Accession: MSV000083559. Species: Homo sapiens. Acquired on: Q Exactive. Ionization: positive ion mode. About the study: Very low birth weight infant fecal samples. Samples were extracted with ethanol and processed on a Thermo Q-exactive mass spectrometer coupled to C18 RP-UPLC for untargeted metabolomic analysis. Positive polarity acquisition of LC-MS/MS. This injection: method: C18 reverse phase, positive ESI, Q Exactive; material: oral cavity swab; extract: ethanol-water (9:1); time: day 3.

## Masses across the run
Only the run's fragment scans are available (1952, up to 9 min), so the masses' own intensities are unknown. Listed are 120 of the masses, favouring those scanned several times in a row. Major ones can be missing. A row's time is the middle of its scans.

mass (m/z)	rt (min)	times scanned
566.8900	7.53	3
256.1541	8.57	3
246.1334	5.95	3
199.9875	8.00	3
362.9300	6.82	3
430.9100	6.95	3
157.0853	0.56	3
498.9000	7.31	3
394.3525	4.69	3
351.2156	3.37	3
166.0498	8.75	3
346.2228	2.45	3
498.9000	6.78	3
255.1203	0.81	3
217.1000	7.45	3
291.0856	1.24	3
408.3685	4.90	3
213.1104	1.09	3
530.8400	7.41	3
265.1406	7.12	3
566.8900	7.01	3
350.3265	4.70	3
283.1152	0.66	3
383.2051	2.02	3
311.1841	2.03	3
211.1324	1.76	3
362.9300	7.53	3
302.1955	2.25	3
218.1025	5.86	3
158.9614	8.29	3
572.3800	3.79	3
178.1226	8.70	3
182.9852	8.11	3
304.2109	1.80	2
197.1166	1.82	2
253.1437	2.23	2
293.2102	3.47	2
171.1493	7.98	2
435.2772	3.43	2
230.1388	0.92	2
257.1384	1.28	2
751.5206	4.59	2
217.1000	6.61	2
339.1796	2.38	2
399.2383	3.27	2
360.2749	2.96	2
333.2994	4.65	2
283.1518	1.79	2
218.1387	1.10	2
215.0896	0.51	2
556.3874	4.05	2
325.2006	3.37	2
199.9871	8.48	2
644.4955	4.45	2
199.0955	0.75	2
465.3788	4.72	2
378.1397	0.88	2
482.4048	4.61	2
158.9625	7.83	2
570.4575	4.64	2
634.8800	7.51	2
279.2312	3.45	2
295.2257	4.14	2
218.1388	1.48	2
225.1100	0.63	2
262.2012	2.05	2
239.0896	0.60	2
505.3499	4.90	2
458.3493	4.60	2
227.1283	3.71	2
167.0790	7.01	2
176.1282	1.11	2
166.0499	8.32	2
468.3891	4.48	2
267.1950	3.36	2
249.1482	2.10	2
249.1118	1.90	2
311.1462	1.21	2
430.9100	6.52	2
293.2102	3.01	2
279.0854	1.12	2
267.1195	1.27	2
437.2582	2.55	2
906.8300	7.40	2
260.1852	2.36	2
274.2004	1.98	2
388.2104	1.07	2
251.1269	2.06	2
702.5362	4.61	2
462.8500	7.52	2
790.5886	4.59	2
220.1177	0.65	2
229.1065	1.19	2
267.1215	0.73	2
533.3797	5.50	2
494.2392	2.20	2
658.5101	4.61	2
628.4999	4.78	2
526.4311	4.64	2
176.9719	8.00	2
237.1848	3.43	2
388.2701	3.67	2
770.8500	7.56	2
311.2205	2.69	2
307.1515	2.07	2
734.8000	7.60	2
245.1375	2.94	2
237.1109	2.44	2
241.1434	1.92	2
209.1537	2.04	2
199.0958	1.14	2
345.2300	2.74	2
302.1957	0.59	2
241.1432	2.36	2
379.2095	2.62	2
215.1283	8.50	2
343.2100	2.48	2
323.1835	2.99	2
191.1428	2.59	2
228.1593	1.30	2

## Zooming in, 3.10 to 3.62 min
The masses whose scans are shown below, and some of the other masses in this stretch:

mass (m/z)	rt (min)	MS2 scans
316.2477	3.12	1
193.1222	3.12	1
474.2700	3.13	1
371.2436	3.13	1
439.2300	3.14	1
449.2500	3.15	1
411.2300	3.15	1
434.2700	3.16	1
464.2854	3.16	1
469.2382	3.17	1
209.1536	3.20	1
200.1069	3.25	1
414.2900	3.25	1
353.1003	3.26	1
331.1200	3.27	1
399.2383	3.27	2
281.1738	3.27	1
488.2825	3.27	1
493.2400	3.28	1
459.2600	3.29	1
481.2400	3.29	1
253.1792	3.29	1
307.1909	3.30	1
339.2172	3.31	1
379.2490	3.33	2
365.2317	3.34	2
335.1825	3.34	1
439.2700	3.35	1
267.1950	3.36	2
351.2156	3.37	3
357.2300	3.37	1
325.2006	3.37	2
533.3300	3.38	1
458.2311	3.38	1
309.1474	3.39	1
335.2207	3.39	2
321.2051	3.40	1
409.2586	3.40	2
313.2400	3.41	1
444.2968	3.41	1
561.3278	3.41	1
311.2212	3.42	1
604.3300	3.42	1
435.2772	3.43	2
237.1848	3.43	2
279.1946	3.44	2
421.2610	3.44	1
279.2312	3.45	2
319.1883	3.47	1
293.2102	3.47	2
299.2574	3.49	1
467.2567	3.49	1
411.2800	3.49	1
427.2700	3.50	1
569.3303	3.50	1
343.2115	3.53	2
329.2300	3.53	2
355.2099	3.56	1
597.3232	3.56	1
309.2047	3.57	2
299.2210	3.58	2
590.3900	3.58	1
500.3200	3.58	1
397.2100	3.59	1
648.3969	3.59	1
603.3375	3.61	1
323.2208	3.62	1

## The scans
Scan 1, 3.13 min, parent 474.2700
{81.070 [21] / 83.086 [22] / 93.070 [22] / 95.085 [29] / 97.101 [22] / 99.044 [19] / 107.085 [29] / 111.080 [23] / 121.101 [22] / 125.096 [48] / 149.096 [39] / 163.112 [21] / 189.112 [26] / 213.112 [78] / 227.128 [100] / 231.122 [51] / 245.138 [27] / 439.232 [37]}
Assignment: Best ion formula, uncertain: C23H40NO9+. This ion alone may not settle the call. Estimated probability 0.72.
Assigned peaks: 439.232 C23H35O8+ loss of H2O + NH3; 245.138 C12H21O5+; 231.122 C11H19O5+; 227.128 C12H19O4+; 213.112 C11H17O4+; 189.112 C9H17O4+; 163.112 C11H15O+; 111.080 C7H11O+; 107.085 C8H11+; 99.044 C5H7O2+; 97.101 C7H13+; 95.085 C7H11+; 93.070 C7H9+; 83.086 C6H11+; 81.070 C6H9+

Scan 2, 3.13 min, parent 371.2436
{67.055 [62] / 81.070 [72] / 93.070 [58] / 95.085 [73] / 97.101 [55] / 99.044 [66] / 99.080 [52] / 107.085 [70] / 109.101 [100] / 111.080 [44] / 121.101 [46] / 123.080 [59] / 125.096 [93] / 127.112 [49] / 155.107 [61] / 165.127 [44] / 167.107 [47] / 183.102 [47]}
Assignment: Ion formula C20H35O6+; adduct and structure open. This ion alone may not settle the call. Estimated probability 0.95.
Assigned peaks: 183.102 C10H15O3+ loss of C10H20O3; 167.107 C10H15O2+; 165.127 C11H17O+; 155.107 C9H15O2+; 127.112 C8H15O+; 111.080 C7H11O+; 109.101 C8H13+; 107.085 C8H11+; 99.080 C6H11O+; 99.044 C5H7O2+; 97.101 C7H13+; 95.085 C7H11+; 93.070 C7H9+; 81.070 C6H9+; 67.055 C5H7+

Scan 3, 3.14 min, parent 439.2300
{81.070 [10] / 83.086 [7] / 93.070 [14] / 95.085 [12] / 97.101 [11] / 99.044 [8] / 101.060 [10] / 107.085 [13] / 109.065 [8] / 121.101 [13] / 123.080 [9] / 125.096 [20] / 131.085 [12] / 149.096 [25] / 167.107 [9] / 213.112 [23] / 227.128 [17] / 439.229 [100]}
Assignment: C21H36NaO8+; most likely C21H36O8 as [M+Na]+. No structure assigned. A better scan would help confirm this. Estimated probability 0.81.
Assigned peaks: 439.229 C21H36NaO8+ precursor; 227.128 C12H19O4+; 213.112 C11H17O4+; 167.107 C10H15O2+; 131.085 C10H11+; 109.065 C7H9O+; 107.085 C8H11+; 101.060 C5H9O2+; 99.044 C5H7O2+; 97.101 C7H13+; 95.085 C7H11+; 93.070 C7H9+; 83.086 C6H11+; 81.070 C6H9+

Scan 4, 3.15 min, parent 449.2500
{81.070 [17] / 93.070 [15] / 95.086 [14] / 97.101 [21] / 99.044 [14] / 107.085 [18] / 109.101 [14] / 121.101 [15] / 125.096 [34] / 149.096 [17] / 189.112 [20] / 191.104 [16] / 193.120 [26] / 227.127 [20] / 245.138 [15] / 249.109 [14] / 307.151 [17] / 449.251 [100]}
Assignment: C23H38NaO7+; most likely C23H38O7 as [M+Na]+. No structure assigned. A better scan would help confirm this. Estimated probability 0.72.
Assigned peaks: 449.251 C23H38NaO7+ precursor; 307.151 C15H24NaO5+ loss of C8H14O2; 249.109 C12H18NaO4+; 193.120 C10H18NaO2+; 191.104 C10H16NaO2+; 189.112 C9H17O4+; 109.101 C8H13+; 107.085 C8H11+; 99.044 C5H7O2+; 97.101 C7H13+; 95.086 C7H11+; 93.070 C7H9+; 81.070 C6H9+

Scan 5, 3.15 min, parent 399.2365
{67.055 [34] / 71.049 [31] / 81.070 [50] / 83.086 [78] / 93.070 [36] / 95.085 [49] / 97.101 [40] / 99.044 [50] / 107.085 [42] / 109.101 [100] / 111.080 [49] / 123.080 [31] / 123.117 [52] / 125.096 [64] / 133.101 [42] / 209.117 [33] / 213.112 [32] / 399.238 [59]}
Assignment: Best ion formula, uncertain: C21H35O7+. Estimated probability 0.68.
Assigned peaks: 399.238 C21H35O7+ precursor; 213.112 C11H17O4+ loss of C10H18O3; 209.117 C12H17O3+ loss of C9H18O4; 123.117 C9H15+; 111.080 C7H11O+; 109.101 C8H13+; 107.085 C8H11+; 99.044 C5H7O2+; 97.101 C7H13+; 95.085 C7H11+; 93.070 C7H9+; 83.086 C6H11+; 81.070 C6H9+; 71.049 C4H7O+; 67.055 C5H7+

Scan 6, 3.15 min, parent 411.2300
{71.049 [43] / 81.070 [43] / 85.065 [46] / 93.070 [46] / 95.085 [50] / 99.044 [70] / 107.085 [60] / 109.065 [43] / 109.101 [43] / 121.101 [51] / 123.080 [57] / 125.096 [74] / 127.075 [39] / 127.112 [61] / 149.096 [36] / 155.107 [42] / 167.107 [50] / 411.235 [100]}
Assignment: Best ion formula, uncertain: C21H35N2O4S+. This ion alone may not settle the call. Estimated probability 0.57.
Assigned peaks: 411.235 C21H35N2O4S+ precursor; 167.107 C10H15O2+; 155.107 C9H15O2+; 127.112 C8H15O+; 127.075 C7H11O2+; 109.101 C8H13+; 109.065 C7H9O+; 107.085 C8H11+; 99.044 C5H7O2+; 95.085 C7H11+; 93.070 C7H9+; 85.065 C5H9O+; 81.070 C6H9+; 71.049 C4H7O+

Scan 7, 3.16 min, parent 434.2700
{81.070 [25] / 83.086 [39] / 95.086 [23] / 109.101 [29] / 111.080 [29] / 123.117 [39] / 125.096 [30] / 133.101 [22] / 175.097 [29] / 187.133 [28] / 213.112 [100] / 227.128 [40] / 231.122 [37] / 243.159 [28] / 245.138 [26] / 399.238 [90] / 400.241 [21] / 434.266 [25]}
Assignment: Fragments with one fitting formula: 123.117 C9H15+, 109.101 C8H13+, 95.086 C7H11+, 83.086 C6H11+, 81.070 C6H9+.

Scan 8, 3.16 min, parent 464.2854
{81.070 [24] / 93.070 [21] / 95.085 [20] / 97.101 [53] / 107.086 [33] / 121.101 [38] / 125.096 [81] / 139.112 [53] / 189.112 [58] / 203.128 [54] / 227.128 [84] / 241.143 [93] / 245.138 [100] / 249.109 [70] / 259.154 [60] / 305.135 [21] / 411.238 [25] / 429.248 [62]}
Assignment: Best ion formula, uncertain: C22H42NO9+.
Assigned peaks: 429.248 C22H37O8+ loss of H2O + NH3; 411.238 C22H35O7+ loss of 2 H2O + NH3; 259.154 C13H23O5+; 245.138 C12H21O5+; 241.143 C13H21O4+; 227.128 C12H19O4+; 203.128 C10H19O4+; 189.112 C9H17O4+; 139.112 C9H15O+; 107.086 C8H11+; 97.101 C7H13+; 95.085 C7H11+; 93.070 C7H9+; 81.070 C6H9+

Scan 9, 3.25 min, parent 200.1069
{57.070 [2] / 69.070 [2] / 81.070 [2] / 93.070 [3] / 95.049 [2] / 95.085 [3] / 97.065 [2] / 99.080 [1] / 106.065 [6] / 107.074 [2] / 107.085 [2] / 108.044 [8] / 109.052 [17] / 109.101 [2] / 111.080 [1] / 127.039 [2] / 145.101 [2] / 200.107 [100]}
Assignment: C13H14NO+; most likely C13H13NO as [M+H]+. No structure assigned. Estimated probability 1.00.
Assigned peaks: 200.107 C13H14NO+ precursor; 145.101 C11H13+ loss of C2HNO; 111.080 C7H11O+ loss of C6H3N; 108.044 C6H6NO+ loss of C7H8; 107.085 C8H11+ loss of C5H3NO; 106.065 C7H8N+ loss of C6H6O; 97.065 C6H9O+ loss of C7H5N; 95.085 C7H11+ loss of C6H3NO; 95.049 C6H7O+ loss of C7H7N; 93.070 C7H9+ loss of C6H5NO; 81.070 C6H9+ loss of C7H5NO; 69.070 C5H9+ loss of C8H5NO; 57.070 C4H9+ loss of C9H5NO

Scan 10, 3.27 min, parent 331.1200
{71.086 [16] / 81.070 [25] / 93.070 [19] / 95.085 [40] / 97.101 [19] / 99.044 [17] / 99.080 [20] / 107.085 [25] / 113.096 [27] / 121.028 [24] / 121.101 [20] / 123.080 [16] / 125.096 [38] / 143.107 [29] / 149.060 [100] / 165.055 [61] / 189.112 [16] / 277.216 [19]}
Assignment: C18H19O6+; most likely C18H18O6 as [M+H]+. No structure assigned. Estimated probability 0.90.
Assigned peaks: 165.055 C9H9O3+ loss of C9H10O3; 149.060 C9H9O2+ loss of C9H10O4; 121.028 C7H5O2+; 113.096 C7H13O+; 107.085 C8H11+; 99.080 C6H11O+; 99.044 C5H7O2+; 97.101 C7H13+; 95.085 C7H11+; 93.070 C7H9+; 81.070 C6H9+; 71.086 C5H11+
Structure candidates for C18H18O6 [M+H]+, most likely first: O=C(OCCOCCOC(=O)c1ccc(O)cc1)c1ccccc1 (in silico), p=0.15; O=C(OCCOCCOC(=O)c1ccccc1O)c1ccccc1 (in silico), p=0.03; none of these, p=0.82

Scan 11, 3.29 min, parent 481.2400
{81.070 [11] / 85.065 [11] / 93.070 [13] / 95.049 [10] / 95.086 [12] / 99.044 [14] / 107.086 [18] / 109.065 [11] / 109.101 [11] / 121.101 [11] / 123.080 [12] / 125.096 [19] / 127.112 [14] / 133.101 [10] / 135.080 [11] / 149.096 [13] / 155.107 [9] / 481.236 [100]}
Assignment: Ion formula C23H38NaO9+; adduct and structure open. This ion alone may not settle the call. Estimated probability 0.94.
Assigned peaks: 481.236 C23H38NaO9+ precursor; 155.107 C9H15O2+; 127.112 C8H15O+; 109.101 C8H13+; 109.065 C7H9O+; 107.086 C8H11+; 99.044 C5H7O2+; 95.086 C7H11+; 95.049 C6H7O+; 93.070 C7H9+; 85.065 C5H9O+; 81.070 C6H9+

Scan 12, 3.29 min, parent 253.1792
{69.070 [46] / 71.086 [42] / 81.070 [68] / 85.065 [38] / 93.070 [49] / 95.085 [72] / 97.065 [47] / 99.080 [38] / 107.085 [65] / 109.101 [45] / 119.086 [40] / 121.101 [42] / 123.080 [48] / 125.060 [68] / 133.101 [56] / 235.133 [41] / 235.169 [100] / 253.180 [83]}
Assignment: Ion formula C15H25O3+; adduct and structure open. Estimated probability 1.00.
Assigned peaks: 253.180 C15H25O3+ precursor; 235.169 C15H23O2+ loss of H2O; 125.060 C7H9O2+ loss of C8H16O; 119.086 C9H11+ loss of C6H14O3; 109.101 C8H13+ loss of C7H12O3; 107.085 C8H11+ loss of C7H14O3; 99.080 C6H11O+ loss of C9H14O2; 97.065 C6H9O+ loss of C9H16O2; 95.085 C7H11+ loss of C8H14O3; 93.070 C7H9+ loss of C8H16O3; 85.065 C5H9O+ loss of C10H16O2; 81.070 C6H9+ loss of C9H16O3; 71.086 C5H11+ loss of C10H14O3; 69.070 C5H9+ loss of C10H16O3

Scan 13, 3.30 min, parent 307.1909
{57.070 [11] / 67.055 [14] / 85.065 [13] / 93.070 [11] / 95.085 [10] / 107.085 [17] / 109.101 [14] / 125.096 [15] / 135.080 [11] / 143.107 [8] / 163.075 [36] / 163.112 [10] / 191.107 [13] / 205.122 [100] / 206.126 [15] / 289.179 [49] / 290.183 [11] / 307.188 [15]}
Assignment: Tentatively the lipid FA 18:5;O2 (C18H26O4, [M+H]+). Estimated probability 0.67.
Assigned peaks: 307.188 C18H27O4+ precursor; 289.179 C18H25O3+ loss of H2O; 205.122 C13H17O2+ loss of C5H10O2; 191.107 C12H15O2+ loss of C6H12O2; 163.112 C11H15O+ loss of C7H12O3; 163.075 C10H11O2+ loss of C8H16O2; 143.107 C8H15O2+ loss of C10H12O2; 109.101 C8H13+ loss of C10H14O4; 107.085 C8H11+; 95.085 C7H11+; 93.070 C7H9+; 85.065 C5H9O+; 67.055 C5H7+; 57.070 C4H9+

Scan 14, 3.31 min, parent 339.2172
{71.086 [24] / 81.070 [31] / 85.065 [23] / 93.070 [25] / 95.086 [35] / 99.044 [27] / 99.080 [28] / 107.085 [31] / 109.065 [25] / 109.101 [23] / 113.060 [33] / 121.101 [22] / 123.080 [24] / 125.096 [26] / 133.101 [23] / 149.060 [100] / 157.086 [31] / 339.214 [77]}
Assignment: C19H31O5+; most likely C19H30O5 as [M+H]+. No structure assigned. Estimated probability 0.92.
Assigned peaks: 339.214 C19H31O5+ precursor; 157.086 C8H13O3+ loss of C11H18O2; 149.060 C9H9O2+ loss of C10H22O3; 113.060 C6H9O2+; 109.101 C8H13+; 109.065 C7H9O+; 107.085 C8H11+; 99.080 C6H11O+; 99.044 C5H7O2+; 95.086 C7H11+; 93.070 C7H9+; 85.065 C5H9O+; 81.070 C6H9+; 71.086 C5H11+

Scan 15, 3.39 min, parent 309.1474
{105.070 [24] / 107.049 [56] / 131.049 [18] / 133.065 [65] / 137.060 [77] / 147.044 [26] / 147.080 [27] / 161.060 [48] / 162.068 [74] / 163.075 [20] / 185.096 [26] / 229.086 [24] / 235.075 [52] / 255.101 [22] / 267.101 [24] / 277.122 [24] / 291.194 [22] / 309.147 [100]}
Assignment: Ion formula C20H21O3+; adduct and structure open. Estimated probability 0.98.
Assigned peaks: 309.147 C20H21O3+ precursor; 277.122 C19H17O2+ loss of CH4O; 267.101 C17H15O3+ loss of C3H6; 255.101 C16H15O3+ loss of C4H6; 235.075 C16H11O2+ loss of C4H10O; 229.086 C14H13O3+ loss of C6H8; 185.096 C13H13O+ loss of C7H8O2; 163.075 C10H11O2+ loss of C10H10O; 161.060 C10H9O2+ loss of C10H12O; 147.080 C10H11O+ loss of C10H10O2; 147.044 C9H7O2+ loss of C11H14O; 137.060 C8H9O2+ loss of C12H12O; 133.065 C9H9O+ loss of C11H12O2; 131.049 C9H7O+ loss of C11H14O2; 107.049 C7H7O+; 105.070 C8H9+

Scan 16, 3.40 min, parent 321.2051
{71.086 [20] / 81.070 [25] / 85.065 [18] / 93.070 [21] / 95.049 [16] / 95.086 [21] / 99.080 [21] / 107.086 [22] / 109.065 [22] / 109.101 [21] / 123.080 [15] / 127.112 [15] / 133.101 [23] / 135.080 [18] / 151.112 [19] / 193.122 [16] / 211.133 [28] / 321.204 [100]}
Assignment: C19H29O4+; most likely C19H28O4 as [M+H]+. No structure assigned. Estimated probability 0.84.
Assigned peaks: 321.204 C19H29O4+ precursor; 211.133 C12H19O3+ loss of C7H10O; 193.122 C12H17O2+ loss of C7H12O2; 151.112 C10H15O+ loss of C9H14O3; 127.112 C8H15O+ loss of C11H14O3; 109.101 C8H13+; 109.065 C7H9O+; 107.086 C8H11+; 99.080 C6H11O+; 95.086 C7H11+; 95.049 C6H7O+; 93.070 C7H9+; 85.065 C5H9O+; 81.070 C6H9+; 71.086 C5H11+

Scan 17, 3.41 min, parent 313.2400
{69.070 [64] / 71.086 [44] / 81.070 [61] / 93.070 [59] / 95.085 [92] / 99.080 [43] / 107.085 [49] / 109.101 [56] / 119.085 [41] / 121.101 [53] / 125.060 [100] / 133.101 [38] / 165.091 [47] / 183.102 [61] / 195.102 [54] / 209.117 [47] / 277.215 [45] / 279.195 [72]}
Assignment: C18H33O4+; most likely C18H32O4 as [M+H]+. No structure assigned. Estimated probability 0.78.
Assigned peaks: 279.195 C17H27O3+; 277.215 C18H29O2+ loss of 2 H2O; 183.102 C10H15O3+ loss of C8H18O; 165.091 C10H13O2+; 125.060 C7H9O2+ loss of C11H24O2; 119.085 C9H11+; 109.101 C8H13+; 107.085 C8H11+; 99.080 C6H11O+; 95.085 C7H11+; 93.070 C7H9+; 81.070 C6H9+; 71.086 C5H11+; 69.070 C5H9+

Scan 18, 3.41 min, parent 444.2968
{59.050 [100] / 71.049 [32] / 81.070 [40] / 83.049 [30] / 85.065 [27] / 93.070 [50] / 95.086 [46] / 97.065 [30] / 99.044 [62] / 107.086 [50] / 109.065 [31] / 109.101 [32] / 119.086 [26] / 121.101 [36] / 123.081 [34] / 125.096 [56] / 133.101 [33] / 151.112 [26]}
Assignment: C23H42NO7+; most likely C23H38O7 as [M+NH4]+. No structure assigned. Estimated probability 0.95.
Assigned peaks: 151.112 C10H15O+; 119.086 C9H11+; 109.101 C8H13+; 109.065 C7H9O+; 107.086 C8H11+; 99.044 C5H7O2+; 97.065 C6H9O+; 95.086 C7H11+; 93.070 C7H9+; 85.065 C5H9O+; 83.049 C5H7O+; 81.070 C6H9+; 71.049 C4H7O+; 59.050 C3H7O+

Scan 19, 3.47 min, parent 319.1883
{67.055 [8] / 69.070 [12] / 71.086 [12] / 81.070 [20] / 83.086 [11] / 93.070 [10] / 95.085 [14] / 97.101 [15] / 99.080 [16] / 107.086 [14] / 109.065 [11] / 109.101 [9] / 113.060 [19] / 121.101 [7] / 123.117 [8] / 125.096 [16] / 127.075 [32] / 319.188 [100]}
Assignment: C17H28NaO4+; most likely C17H28O4 as [M+Na]+. No structure assigned. Estimated probability 0.90.
Assigned peaks: 319.188 C17H28NaO4+ precursor; 127.075 C7H11O2+ loss of C10H17NaO2; 123.117 C9H15+ loss of C8H13NaO4; 113.060 C6H9O2+; 109.101 C8H13+; 109.065 C7H9O+; 107.086 C8H11+; 99.080 C6H11O+; 97.101 C7H13+; 95.085 C7H11+; 93.070 C7H9+; 83.086 C6H11+; 81.070 C6H9+; 71.086 C5H11+; 69.070 C5H9+; 67.055 C5H7+

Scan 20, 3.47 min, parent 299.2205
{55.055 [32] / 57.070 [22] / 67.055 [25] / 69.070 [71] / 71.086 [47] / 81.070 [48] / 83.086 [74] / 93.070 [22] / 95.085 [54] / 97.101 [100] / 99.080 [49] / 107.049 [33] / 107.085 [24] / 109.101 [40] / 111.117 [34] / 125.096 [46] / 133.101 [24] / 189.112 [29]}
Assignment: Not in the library, but it fragments like FA 18:2;O offset by +1.9793 = +O -CH2. Ion C17H31O4+, neutral C17H30O4. The scaffold is a hypothesis.
Assigned peaks: 189.112 C9H17O4+ loss of C8H14; 111.117 C8H15+ loss of C9H16O4; 109.101 C8H13+ loss of C9H18O4; 107.085 C8H11+ loss of C9H20O4; 107.049 C7H7O+; 99.080 C6H11O+; 97.101 C7H13+; 95.085 C7H11+; 93.070 C7H9+; 83.086 C6H11+; 81.070 C6H9+; 71.086 C5H11+; 69.070 C5H9+; 67.055 C5H7+; 57.070 C4H9+; 55.055 C4H7+

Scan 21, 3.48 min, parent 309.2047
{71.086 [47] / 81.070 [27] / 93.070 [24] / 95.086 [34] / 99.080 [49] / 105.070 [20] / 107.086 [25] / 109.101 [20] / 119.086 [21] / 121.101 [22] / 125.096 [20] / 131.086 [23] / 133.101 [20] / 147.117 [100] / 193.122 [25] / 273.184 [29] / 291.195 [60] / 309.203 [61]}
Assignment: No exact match. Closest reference: FA 18:2;O3 ([M+H-2H2O]+ 293.2111), shifted by +15.9949 (+O). That gives C18H29O4+. Treat the relationship as a lead only.
Assigned peaks: 309.203 C18H29O4+ precursor; 291.195 C18H27O3+ loss of H2O; 273.184 C18H25O2+ loss of 2 H2O; 147.117 C11H15+ loss of C7H14O4; 131.086 C10H11+ loss of C8H18O4; 119.086 C9H11+ loss of C9H18O4; 109.101 C8H13+; 107.086 C8H11+; 105.070 C8H9+; 99.080 C6H11O+; 95.086 C7H11+; 93.070 C7H9+; 81.070 C6H9+

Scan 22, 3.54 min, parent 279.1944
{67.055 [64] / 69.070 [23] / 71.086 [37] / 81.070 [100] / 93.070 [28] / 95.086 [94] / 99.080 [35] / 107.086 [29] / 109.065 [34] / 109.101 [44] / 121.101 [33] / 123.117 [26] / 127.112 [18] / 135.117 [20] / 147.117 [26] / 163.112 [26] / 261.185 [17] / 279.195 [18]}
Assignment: Elutes with scan 19, and the two masses fit one molecule, C17H28O4, as [M+Na]+ there and [M+H-H2O]+ here. That would make the ion C17H27O3+.
Assigned peaks: 279.195 C17H27O3+ precursor; 261.185 C17H25O2+ loss of H2O; 163.112 C11H15O+ loss of C6H12O2; 147.117 C11H15+ loss of C6H12O3; 135.117 C10H15+ loss of C7H12O3; 123.117 C9H15+ loss of C8H12O3; 109.101 C8H13+ loss of C9H14O3; 109.065 C7H9O+ loss of C10H18O2; 107.086 C8H11+ loss of C9H16O3; 99.080 C6H11O+ loss of C11H16O2; 95.086 C7H11+ loss of C10H16O3; 93.070 C7H9+ loss of C10H18O3; 81.070 C6H9+ loss of C11H18O3; 71.086 C5H11+; 69.070 C5H9+; 67.055 C5H7+

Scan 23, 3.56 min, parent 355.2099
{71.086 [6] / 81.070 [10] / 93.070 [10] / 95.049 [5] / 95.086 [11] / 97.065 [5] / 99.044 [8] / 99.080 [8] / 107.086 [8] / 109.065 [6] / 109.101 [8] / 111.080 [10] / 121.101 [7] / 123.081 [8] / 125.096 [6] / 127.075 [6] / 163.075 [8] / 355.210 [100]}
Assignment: Best ion formula, uncertain: C19H31O6+. This ion alone may not settle the call. Estimated probability 0.80.
Assigned peaks: 355.210 C19H31O6+ precursor; 163.075 C10H11O2+ loss of C9H20O4; 127.075 C7H11O2+; 111.080 C7H11O+; 109.101 C8H13+; 109.065 C7H9O+; 107.086 C8H11+; 99.080 C6H11O+; 99.044 C5H7O2+; 97.065 C6H9O+; 95.086 C7H11+; 95.049 C6H7O+; 93.070 C7H9+; 81.070 C6H9+; 71.086 C5H11+

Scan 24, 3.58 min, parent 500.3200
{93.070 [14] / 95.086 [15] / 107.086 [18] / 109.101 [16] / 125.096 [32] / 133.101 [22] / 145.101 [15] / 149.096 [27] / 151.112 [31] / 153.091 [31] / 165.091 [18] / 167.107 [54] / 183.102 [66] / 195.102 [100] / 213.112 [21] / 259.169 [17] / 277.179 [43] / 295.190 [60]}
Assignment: C26H46NO8+; most likely C26H42O8 as [M+NH4]+. No structure assigned. A better scan would help confirm this. Estimated probability 0.89.
Assigned peaks: 295.190 C17H27O4+; 277.179 C17H25O3+; 259.169 C17H23O2+; 213.112 C11H17O4+; 195.102 C11H15O3+; 183.102 C10H15O3+; 167.107 C10H15O2+; 165.091 C10H13O2+; 153.091 C9H13O2+; 151.112 C10H15O+; 145.101 C11H13+; 109.101 C8H13+; 107.086 C8H11+; 95.086 C7H11+; 93.070 C7H9+

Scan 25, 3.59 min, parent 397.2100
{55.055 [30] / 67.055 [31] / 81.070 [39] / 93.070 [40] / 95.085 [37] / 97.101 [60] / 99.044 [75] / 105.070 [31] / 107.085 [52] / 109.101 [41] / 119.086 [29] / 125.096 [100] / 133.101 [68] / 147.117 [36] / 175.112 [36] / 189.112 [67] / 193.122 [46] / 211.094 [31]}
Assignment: Fragments with one fitting formula: 147.117 C11H15+, 119.086 C9H11+, 109.101 C8H13+, 107.085 C8H11+, 105.070 C8H9+, 97.101 C7H13+, 95.085 C7H11+, 93.070 C7H9+, 81.070 C6H9+, 67.055 C5H7+, 55.055 C4H7+.

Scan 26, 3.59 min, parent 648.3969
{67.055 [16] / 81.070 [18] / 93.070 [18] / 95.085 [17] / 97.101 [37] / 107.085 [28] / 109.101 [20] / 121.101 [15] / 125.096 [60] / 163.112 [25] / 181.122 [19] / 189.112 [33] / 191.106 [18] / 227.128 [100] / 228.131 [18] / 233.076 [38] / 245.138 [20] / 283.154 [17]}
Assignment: C32H58NO12+; most likely C32H54O12 as [M+NH4]+. No structure assigned. A better scan would help confirm this. Estimated probability 0.82.
Assigned peaks: 283.154 C15H23O5+; 245.138 C12H21O5+; 227.128 C12H19O4+; 191.106 C12H15O2+; 189.112 C9H17O4+; 181.122 C11H17O2+; 163.112 C11H15O+; 109.101 C8H13+; 107.085 C8H11+; 97.101 C7H13+; 95.085 C7H11+; 93.070 C7H9+; 81.070 C6H9+; 67.055 C5H7+

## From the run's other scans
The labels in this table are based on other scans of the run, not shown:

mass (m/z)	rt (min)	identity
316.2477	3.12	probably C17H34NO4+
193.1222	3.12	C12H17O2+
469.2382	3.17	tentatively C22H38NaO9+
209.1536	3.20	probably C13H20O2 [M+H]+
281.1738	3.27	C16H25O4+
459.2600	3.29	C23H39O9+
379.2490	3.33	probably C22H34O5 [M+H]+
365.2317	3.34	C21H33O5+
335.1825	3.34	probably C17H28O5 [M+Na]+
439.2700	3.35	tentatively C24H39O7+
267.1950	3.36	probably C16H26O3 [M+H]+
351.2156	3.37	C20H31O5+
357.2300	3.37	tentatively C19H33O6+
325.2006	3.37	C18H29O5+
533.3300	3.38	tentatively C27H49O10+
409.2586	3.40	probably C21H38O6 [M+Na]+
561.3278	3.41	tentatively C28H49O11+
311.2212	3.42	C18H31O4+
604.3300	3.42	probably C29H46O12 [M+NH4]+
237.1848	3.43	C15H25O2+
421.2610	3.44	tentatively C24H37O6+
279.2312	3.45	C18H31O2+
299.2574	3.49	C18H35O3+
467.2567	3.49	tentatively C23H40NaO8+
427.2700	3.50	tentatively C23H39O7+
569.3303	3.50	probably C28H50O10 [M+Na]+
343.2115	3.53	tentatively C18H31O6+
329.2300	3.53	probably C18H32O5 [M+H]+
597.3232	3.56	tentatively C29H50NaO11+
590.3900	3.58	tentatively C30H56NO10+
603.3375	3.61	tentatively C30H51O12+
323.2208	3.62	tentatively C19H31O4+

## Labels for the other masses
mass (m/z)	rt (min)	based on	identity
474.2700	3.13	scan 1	tentatively C23H40NO9+
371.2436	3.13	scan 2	probably C20H35O6+
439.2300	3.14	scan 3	probably C21H36O8 [M+Na]+
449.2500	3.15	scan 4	probably C23H38O7 [M+Na]+
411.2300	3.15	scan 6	tentatively C21H35N2O4S+
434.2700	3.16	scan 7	unlabelled
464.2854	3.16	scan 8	tentatively C22H42NO9+
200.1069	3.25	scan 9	probably C13H13NO [M+H]+
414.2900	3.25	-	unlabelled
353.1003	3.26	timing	probably [M+Na]+ of the molecule that gives 331.1200 (C18H18O6)
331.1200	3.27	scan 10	probably C18H18O6 [M+H]+
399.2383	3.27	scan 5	tentatively C21H35O7+
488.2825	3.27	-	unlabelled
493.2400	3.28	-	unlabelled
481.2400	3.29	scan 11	probably C23H38NaO9+
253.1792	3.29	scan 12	C15H25O3+
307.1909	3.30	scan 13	tentatively FA 18:5;O2, C18H26O4 [M+H]+
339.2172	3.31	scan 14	probably C19H30O5 [M+H]+
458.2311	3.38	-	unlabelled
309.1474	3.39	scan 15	C20H21O3+
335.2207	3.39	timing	probably [M+Na]+ of the molecule that gives 313.2400 (C18H32O4)
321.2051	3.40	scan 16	probably C19H28O4 [M+H]+
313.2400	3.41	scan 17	probably C18H32O4 [M+H]+
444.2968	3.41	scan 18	probably C23H38O7 [M+NH4]+
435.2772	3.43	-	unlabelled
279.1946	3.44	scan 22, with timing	probably [M+H-H2O]+ of the molecule that gives 319.1883 (C17H28O4)
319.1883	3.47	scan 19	probably C17H28O4 [M+Na]+
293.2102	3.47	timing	probably [M+H-2H2O]+ of the molecule that gives 329.2300 (C18H32O5)
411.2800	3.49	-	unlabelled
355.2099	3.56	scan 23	tentatively C19H31O6+
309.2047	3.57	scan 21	C18H29O4+
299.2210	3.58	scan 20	C17H31O4+
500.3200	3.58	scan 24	probably C26H42O8 [M+NH4]+
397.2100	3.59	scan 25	unlabelled
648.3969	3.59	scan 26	probably C32H54O12 [M+NH4]+

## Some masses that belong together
- At 3.27 min, 2 masses probably come from one molecule, C18H18O6: 331.1200 [M+H]+ and 353.1003 [M+Na]+.
- At 3.41 min, 2 masses probably come from one molecule, C18H32O4: 313.2400 [M+H]+ and 335.2207 [M+Na]+.
- At 3.47 min, 2 masses probably come from one molecule, C17H28O4: 319.1883 [M+Na]+ and 279.1946 [M+H-H2O]+.
- At 3.53 min, 2 masses probably come from one molecule, C18H32O5: 329.2300 [M+H]+ and 293.2102 [M+H-2H2O]+.